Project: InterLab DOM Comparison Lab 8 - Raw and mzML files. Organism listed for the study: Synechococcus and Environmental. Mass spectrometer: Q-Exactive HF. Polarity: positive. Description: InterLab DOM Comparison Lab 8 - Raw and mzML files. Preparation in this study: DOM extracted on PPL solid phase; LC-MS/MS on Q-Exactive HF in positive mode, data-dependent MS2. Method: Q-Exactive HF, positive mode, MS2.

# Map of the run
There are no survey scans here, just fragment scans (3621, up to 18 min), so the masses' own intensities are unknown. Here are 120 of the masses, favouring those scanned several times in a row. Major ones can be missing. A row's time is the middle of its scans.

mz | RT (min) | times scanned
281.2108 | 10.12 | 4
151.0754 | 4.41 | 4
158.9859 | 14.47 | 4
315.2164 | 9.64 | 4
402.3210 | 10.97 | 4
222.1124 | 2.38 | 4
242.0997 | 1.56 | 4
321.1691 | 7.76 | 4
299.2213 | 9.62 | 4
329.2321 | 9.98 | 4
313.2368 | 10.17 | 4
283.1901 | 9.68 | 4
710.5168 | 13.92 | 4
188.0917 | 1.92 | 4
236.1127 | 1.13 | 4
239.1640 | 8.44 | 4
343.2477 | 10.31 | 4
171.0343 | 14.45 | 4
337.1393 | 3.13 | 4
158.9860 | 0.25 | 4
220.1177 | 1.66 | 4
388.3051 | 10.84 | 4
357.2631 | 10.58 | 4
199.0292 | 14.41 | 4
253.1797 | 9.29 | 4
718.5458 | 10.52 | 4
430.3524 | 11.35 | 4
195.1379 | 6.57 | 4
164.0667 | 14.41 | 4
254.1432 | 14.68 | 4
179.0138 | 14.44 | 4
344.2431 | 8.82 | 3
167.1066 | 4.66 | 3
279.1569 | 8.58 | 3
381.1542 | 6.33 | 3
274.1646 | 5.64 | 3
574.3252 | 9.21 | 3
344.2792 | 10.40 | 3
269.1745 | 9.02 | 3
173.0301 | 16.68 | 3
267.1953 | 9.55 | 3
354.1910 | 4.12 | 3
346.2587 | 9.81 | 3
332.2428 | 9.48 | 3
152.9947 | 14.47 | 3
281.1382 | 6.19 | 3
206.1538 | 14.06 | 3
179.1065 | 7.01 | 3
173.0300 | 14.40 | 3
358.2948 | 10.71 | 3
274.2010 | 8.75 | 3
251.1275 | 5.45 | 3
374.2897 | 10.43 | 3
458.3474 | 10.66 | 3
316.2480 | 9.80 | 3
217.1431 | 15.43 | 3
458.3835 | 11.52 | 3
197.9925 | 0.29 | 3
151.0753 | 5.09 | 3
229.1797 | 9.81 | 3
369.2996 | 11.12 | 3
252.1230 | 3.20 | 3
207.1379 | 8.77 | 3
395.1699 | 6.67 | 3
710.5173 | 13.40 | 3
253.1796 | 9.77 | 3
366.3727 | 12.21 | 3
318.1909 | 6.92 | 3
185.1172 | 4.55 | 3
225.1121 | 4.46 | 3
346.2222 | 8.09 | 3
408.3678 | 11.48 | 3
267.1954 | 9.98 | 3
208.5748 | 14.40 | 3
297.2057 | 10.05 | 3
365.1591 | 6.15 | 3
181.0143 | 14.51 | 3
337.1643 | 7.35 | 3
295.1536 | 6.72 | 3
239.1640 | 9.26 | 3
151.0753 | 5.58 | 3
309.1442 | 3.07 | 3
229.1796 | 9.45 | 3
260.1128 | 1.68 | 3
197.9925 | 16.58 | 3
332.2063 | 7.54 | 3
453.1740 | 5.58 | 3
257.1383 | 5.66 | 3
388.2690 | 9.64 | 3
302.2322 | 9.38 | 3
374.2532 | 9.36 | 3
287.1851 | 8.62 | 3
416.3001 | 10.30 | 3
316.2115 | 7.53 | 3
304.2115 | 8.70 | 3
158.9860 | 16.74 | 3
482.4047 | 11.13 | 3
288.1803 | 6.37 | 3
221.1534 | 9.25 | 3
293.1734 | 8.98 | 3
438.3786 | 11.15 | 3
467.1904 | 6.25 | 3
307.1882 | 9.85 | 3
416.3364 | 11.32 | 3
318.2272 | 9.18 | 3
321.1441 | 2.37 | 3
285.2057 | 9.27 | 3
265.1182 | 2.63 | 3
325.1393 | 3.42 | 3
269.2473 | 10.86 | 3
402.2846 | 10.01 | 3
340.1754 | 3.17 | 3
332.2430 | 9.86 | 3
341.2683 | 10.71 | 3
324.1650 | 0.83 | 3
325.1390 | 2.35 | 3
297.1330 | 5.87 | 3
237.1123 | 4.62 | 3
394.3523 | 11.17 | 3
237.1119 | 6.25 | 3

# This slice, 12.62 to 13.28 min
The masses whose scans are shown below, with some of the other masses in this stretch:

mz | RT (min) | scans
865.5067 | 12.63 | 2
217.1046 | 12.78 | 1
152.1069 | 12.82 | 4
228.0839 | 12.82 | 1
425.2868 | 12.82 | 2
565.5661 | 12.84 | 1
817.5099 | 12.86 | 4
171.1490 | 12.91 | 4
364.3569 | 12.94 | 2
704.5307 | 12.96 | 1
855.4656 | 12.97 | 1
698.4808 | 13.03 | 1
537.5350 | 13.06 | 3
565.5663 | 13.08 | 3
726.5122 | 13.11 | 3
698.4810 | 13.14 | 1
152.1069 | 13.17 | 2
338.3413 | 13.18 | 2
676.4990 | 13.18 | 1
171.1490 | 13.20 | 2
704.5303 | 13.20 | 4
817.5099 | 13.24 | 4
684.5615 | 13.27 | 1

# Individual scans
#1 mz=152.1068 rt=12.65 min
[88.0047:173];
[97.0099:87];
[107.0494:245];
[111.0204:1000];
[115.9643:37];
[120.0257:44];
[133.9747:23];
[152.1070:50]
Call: Best ion formula, uncertain: C9H14NO+. Much of the strong signal is not assigned to this ion.

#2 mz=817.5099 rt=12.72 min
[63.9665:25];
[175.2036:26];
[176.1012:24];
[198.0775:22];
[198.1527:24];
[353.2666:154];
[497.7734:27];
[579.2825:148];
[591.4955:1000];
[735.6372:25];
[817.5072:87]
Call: A weak lead: SQDG 32:0, C41H78O12S, [M+Na]+.
Annotated peaks: 353.2666 = C19H38NaO4+; 579.2825 = C25H48NaO11S+; 817.5072 = C41H78NaO12S+ precursor

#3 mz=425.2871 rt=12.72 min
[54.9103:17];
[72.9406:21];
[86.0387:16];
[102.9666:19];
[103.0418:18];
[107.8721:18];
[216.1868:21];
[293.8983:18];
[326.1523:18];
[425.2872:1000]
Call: Best ion formula, uncertain: C22H42NaO6+.

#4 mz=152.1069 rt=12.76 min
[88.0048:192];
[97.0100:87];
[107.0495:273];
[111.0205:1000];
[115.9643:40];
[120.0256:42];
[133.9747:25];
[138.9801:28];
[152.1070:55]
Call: Best ion formula, uncertain: C9H14NO+. Much of the strong signal is not assigned to this ion.

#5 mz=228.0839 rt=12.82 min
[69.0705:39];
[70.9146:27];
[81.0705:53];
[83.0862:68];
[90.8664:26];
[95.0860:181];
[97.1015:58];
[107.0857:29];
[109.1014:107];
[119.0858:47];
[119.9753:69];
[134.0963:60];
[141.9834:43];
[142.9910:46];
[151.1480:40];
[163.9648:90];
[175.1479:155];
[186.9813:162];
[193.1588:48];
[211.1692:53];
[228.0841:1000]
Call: Low-mass fragments fit 69.0705 C5H9+. No confident formula. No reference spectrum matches.

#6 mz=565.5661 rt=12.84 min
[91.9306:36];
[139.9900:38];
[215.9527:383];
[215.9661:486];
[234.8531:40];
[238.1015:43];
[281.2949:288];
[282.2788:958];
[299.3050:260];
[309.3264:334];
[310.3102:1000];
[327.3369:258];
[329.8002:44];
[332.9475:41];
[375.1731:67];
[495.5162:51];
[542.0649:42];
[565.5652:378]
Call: Ion C36H73N2O2+, likely [M+H]+ of C36H72N2O2; structure open.
Annotated peaks: 281.2949 = C18H37N2+; 282.2788 = C18H36NO+; 309.3264 = C20H41N2+; 310.3102 = C20H40NO+; 327.3369 = C20H43N2O+; 495.5162 = C33H67O2+ (C3H6N2 lost); 565.5652 = C36H73N2O2+ precursor
Chance of each structure for C36H72N2O2 [M+H]+: N-[2-(hexadecanoylamino)ethyl]octadecanamide, CCCCCCCCCCCCCCCCCC(=O)NCCNC(=O)CCCCCCCCCCCCCCC (37%); N-[4-(hexadecanoylamino)butyl]hexadecanamide, CCCCCCCCCCCCCCCC(=O)NCCCCNC(=O)CCCCCCCCCCCCCCC (18%); none of these (45%)

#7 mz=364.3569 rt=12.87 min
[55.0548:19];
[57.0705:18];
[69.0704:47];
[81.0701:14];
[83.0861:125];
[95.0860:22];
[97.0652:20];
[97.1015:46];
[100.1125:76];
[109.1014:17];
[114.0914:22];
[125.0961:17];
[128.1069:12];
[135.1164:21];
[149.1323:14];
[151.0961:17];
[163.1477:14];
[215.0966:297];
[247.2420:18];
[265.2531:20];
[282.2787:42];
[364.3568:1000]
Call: The ion is C24H46NO+.

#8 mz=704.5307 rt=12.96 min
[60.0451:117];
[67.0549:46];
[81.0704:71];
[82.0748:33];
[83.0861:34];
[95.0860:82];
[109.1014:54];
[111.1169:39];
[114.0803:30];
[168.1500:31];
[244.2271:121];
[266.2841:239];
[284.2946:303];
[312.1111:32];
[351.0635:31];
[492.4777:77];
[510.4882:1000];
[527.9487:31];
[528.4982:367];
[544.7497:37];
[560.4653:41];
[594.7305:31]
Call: Tentatively Alpha-Galactouronosylceramide II, CCCCCCCCCCCCCCCC(O)C(COC1OC(C(=O)O)C(O)C(O)C1O)NC(=O)C(O)CCCCCCCCCCCC or a related isomer (C38H73NO10, [M+H]+). Likely class: Sphingolipids.
Annotated peaks: 60.0451 = C2H6NO+; 67.0549 = C5H7+; 81.0704 = C6H9+; 95.0860 = C7H11+; 109.1014 = C8H13+; 244.2271 = C14H30NO2+; 266.2841 = C18H36N+; 284.2946 = C18H38NO+; 492.4777 = C32H62NO2+; 510.4882 = C32H64NO3+; 528.4982 = C32H66NO4+

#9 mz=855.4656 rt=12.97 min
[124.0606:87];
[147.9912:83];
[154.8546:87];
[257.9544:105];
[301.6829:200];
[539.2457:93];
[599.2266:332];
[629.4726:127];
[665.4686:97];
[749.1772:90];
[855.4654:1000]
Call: Best ion formula, uncertain: C41H77KNaO12S+. This ion alone may not settle the call.
Annotated peaks: 539.2457 = C26H44KO7S+; 599.2266 = C25H45KNaO10S+; 855.4654 = C41H77KNaO12S+ precursor

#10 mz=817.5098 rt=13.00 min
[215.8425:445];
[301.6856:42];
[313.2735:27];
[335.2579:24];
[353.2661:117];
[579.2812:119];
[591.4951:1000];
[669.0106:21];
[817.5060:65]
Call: A weak lead: SQDG 32:0, C41H78O12S, [M+Na]+. This ion alone may not settle the call.
Annotated peaks: 353.2661 = C19H38NaO4+; 579.2812 = C25H48NaO11S+; 817.5060 = C41H78NaO12S+ precursor

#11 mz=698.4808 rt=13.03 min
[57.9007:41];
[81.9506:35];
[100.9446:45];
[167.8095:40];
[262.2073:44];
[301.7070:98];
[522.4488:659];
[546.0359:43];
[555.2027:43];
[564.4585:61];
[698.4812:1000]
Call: Ion C36H69NNaO10+, likely [M+Na]+ of C36H69NO10; structure open. This ion alone may not settle the call.
Annotated peaks: 522.4488 = C30H61NNaO4+; 698.4812 = C36H69NNaO10+ precursor

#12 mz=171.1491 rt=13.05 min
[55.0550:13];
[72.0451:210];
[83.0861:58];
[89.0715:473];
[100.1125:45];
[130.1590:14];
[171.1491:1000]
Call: Ion C9H19N2O+, likely [M+H]+ of C9H18N2O; structure open.
Annotated peaks: 72.0451 = C3H6NO+ (C6H13N lost); 83.0861 = C6H11+ (C3H8N2O lost); 89.0715 = C3H9N2O+ (C6H10 lost); 100.1125 = C6H14N+ (C3H5NO lost); 171.1491 = C9H19N2O+ precursor
Chance of each structure for C9H18N2O [M+H]+: 3-Cyclohexyl-1,1-dimethylurea, CN(C)C(=O)NC1CCCCC1 (28%); none of these (72%)

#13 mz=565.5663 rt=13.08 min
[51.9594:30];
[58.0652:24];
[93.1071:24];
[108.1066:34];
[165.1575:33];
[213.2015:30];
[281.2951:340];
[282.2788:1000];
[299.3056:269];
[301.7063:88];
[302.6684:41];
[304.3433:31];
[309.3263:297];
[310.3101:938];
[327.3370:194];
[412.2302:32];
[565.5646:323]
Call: Likely N-[2-(hexadecanoylamino)ethyl]octadecanamide, CCCCCCCCCCCCCCCCCC(=O)NCCNC(=O)CCCCCCCCCCCCCCC or a close isomer (C36H72N2O2, [M+H]+). Likely class: Fatty Acyls.
Annotated peaks: 281.2951 = C18H37N2+; 282.2788 = C18H36NO+; 299.3056 = C18H39N2O+; 309.3263 = C20H41N2+; 327.3370 = C20H43N2O+; 565.5646 = C36H73N2O2+ precursor

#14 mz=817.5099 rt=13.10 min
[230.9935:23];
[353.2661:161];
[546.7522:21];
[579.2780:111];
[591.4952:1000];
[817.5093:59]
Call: A weak lead: SQDG 32:0, C41H78O12S, [M+Na]+.
Annotated peaks: 353.2661 = C19H38NaO4+; 817.5093 = C41H78NaO12S+ precursor

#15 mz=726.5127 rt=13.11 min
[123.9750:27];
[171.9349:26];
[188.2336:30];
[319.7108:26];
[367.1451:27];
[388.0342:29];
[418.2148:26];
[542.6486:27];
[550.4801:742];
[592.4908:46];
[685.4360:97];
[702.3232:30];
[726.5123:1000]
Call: Best ion formula, uncertain: C38H73NNaO10+. A better scan would help confirm this.
Annotated peaks: 550.4801 = C32H65NNaO4+; 592.4908 = C34H67NNaO5+; 726.5123 = C38H73NNaO10+ precursor
Chance of each structure for C38H73NO10 [M+Na]+: Alpha-Galactouronosylceramide II, CCCCCCCCCCCCCCCC(O)C(COC1OC(C(=O)O)C(O)C(O)C1O)NC(=O)C(O)CCCCCCCCCCCC (26%); CCCCCCCCCCCCCCC(O)C(O)C(COC1OC(C(=O)O)C(O)C(O)C1O)NC(=O)CCCCCCCCCCCCC (in silico) (3%); none of these (71%)

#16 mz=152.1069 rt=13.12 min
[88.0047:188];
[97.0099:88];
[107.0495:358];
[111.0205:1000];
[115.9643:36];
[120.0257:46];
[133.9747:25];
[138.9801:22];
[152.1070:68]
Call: Best ion formula, uncertain: C9H14NO+. Much of the strong signal is not assigned to this ion.

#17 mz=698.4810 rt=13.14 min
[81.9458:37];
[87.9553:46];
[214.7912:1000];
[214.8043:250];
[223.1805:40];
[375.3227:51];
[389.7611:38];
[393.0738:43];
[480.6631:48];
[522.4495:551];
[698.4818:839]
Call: The ion is C36H69NNaO10+. This ion alone may not settle the call.

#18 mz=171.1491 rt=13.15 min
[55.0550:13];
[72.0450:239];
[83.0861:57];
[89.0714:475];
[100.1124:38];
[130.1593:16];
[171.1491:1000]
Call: Ion C9H19N2O+, likely [M+H]+ of C9H18N2O; structure open.
Annotated peaks: 72.0450 = C3H6NO+ (C6H13N lost); 83.0861 = C6H11+ (C3H8N2O lost); 89.0714 = C3H9N2O+ (C6H10 lost); 100.1124 = C6H14N+ (C3H5NO lost); 171.1491 = C9H19N2O+ precursor
Chance of each structure for C9H18N2O [M+H]+: 3-Cyclohexyl-1,1-dimethylurea, CN(C)C(=O)NC1CCCCC1 (28%); none of these (72%)

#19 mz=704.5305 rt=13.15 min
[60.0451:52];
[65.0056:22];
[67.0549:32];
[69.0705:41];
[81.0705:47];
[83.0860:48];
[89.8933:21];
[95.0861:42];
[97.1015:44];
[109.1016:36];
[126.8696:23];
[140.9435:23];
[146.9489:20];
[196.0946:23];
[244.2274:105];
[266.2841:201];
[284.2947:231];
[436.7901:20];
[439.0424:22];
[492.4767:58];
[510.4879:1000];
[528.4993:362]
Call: Tentatively Alpha-Galactouronosylceramide II, CCCCCCCCCCCCCCCC(O)C(COC1OC(C(=O)O)C(O)C(O)C1O)NC(=O)C(O)CCCCCCCCCCCC or a related isomer (C38H73NO10, [M+H]+). Likely class: Sphingolipids.
Annotated peaks: 60.0451 = C2H6NO+; 69.0705 = C5H9+; 81.0705 = C6H9+; 83.0860 = C6H11+; 95.0861 = C7H11+; 97.1015 = C7H13+; 244.2274 = C14H30NO2+; 266.2841 = C18H36N+; 284.2947 = C18H38NO+; 510.4879 = C32H64NO3+; 528.4993 = C32H66NO4+

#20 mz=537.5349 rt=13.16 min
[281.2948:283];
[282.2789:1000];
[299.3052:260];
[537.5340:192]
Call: Likely N-[2-(hexadecanoylamino)ethyl]hexadecanamide, CCCCCCCCCCCCCCCC(=O)NCCNC(=O)CCCCCCCCCCCCCCC or a close isomer (C34H68N2O2, [M+H]+). Likely class: Fatty Acyls.
Annotated peaks: 281.2948 = C18H37N2+; 282.2789 = C18H36NO+; 537.5340 = C34H69N2O2+ precursor

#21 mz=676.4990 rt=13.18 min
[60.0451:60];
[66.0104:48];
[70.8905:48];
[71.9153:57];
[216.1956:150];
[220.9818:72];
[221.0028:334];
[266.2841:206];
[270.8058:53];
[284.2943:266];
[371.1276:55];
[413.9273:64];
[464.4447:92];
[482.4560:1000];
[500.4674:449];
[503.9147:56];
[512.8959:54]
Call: Ion C36H70NO10+, likely [M+H]+ of C36H69NO10; structure open.

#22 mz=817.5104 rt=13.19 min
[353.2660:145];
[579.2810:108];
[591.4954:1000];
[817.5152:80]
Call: A weak lead: SQDG 32:0, C41H78O12S, [M+Na]+.
Annotated peaks: 353.2660 = C19H38NaO4+; 579.2810 = C25H48NaO11S+; 817.5152 = C41H78NaO12S+ precursor

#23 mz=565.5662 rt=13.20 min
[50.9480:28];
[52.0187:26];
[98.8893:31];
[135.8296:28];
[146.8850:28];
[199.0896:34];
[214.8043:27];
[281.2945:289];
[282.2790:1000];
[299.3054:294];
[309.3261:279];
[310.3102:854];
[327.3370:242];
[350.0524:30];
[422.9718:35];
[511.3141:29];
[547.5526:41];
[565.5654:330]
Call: Likely N-[2-(hexadecanoylamino)ethyl]octadecanamide, CCCCCCCCCCCCCCCCCC(=O)NCCNC(=O)CCCCCCCCCCCCCCC or a close isomer (C36H72N2O2, [M+H]+). Likely class: Fatty Acyls.
Annotated peaks: 282.2790 = C18H36NO+; 299.3054 = C18H39N2O+; 309.3261 = C20H41N2+; 310.3102 = C20H40NO+; 327.3370 = C20H43N2O+; 565.5654 = C36H73N2O2+ precursor

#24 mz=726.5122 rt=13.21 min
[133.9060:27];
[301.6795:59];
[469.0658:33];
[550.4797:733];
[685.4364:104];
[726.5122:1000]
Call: Ion C38H73NNaO10+, likely [M+Na]+ of C38H73NO10; structure open.

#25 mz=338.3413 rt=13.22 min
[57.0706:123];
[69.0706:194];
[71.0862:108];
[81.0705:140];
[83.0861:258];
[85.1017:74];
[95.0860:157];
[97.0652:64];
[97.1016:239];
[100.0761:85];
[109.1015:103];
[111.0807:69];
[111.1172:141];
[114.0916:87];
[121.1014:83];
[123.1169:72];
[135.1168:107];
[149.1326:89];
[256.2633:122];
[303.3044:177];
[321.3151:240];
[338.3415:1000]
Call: Ion C22H44NO+, likely [M+H]+ of C22H43NO; structure open. Likely class: Fatty Acyls.
Annotated peaks: 57.0706 = C4H9+; 69.0706 = C5H9+; 71.0862 = C5H11+; 81.0705 = C6H9+; 83.0861 = C6H11+; 85.1017 = C6H13+; 95.0860 = C7H11+; 97.0652 = C6H9O+; 97.1016 = C7H13+; 100.0761 = C5H10NO+; 109.1015 = C8H13+; 111.0807 = C7H11O+; 111.1172 = C8H15+; 114.0916 = C6H12NO+; 121.1014 = C9H13+; 123.1169 = C9H15+; 135.1168 = C10H15+; 149.1326 = C11H17+; 256.2633 = C16H34NO+ (C6H10 lost); 303.3044 = C22H39+ (H2O + NH3 lost); 321.3151 = C22H41O+ (NH3 lost); 338.3415 = C22H44NO+ precursor

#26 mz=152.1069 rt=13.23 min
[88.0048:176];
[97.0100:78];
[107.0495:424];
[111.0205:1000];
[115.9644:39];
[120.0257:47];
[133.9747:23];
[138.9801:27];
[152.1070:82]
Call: Best ion formula, uncertain: C9H14NO+. Much of the strong signal is not assigned to this ion.

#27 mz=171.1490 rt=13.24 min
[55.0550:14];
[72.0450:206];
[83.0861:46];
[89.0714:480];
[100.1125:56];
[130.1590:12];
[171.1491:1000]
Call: Ion C9H19N2O+, likely [M+H]+ of C9H18N2O; structure open.
Annotated peaks: 72.0450 = C3H6NO+ (C6H13N lost); 83.0861 = C6H11+ (C3H8N2O lost); 89.0714 = C3H9N2O+ (C6H10 lost); 100.1125 = C6H14N+ (C3H5NO lost); 171.1491 = C9H19N2O+ precursor
Chance of each structure for C9H18N2O [M+H]+: 3-Cyclohexyl-1,1-dimethylurea, CN(C)C(=O)NC1CCCCC1 (28%); none of these (72%)

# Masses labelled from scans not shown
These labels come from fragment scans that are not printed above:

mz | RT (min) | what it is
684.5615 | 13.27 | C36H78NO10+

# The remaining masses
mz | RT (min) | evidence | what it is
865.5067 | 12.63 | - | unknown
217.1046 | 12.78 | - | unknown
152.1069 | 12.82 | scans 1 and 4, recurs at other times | tentatively C9H14NO+ (the spectrum may be mixed) (perhaps background, or a peak's tail)
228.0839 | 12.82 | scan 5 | unknown
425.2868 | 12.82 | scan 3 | tentatively C22H42NaO6+
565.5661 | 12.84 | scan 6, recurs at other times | probably C36H72N2O2 [M+H]+ (perhaps background, or a peak's tail)
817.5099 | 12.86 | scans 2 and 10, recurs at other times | tentatively SQDG 32:0, C41H78O12S [M+Na]+ (perhaps background, or a peak's tail)
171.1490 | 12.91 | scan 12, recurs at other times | probably C9H18N2O [M+H]+ (perhaps background, or a peak's tail)
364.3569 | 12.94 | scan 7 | probably C24H46NO+
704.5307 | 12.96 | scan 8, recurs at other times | tentatively Alpha-Galactouronosylceramide II or an isomer, C38H73NO10 [M+H]+ (perhaps background, or a peak's tail)
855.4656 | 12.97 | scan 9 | tentatively C41H77KNaO12S+
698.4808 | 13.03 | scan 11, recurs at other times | probably C36H69NO10 [M+Na]+ (perhaps background, or a peak's tail)
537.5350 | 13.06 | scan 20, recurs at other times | likely N-[2-(hexadecanoylamino)ethyl]hexadecanamide or an isomer, C34H68N2O2 [M+H]+, usually a lab contaminant (perhaps background, or a peak's tail)
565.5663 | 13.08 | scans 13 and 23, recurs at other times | likely N-[2-(hexadecanoylamino)ethyl]octadecanamide or an isomer, C36H72N2O2 [M+H]+, usually a lab contaminant (perhaps background, or a peak's tail)
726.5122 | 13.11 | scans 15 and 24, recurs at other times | probably C38H73NO10 [M+Na]+ (perhaps background, or a peak's tail)
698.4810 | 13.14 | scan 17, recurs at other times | probably C36H69NNaO10+ (perhaps background, or a peak's tail)
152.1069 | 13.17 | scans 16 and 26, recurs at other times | tentatively C9H14NO+ (the spectrum may be mixed) (perhaps background, or a peak's tail)
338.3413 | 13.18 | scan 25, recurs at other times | probably C22H43NO [M+H]+ (perhaps background, or a peak's tail)
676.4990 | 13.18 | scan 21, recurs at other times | probably C36H69NO10 [M+H]+ (perhaps background, or a peak's tail)
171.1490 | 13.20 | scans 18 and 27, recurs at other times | probably C9H18N2O [M+H]+ (perhaps background, or a peak's tail)
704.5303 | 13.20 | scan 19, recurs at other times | tentatively Alpha-Galactouronosylceramide II or an isomer, C38H73NO10 [M+H]+ (perhaps background, or a peak's tail)
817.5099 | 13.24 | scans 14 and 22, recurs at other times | tentatively SQDG 32:0, C41H78O12S [M+Na]+ (perhaps background, or a peak's tail)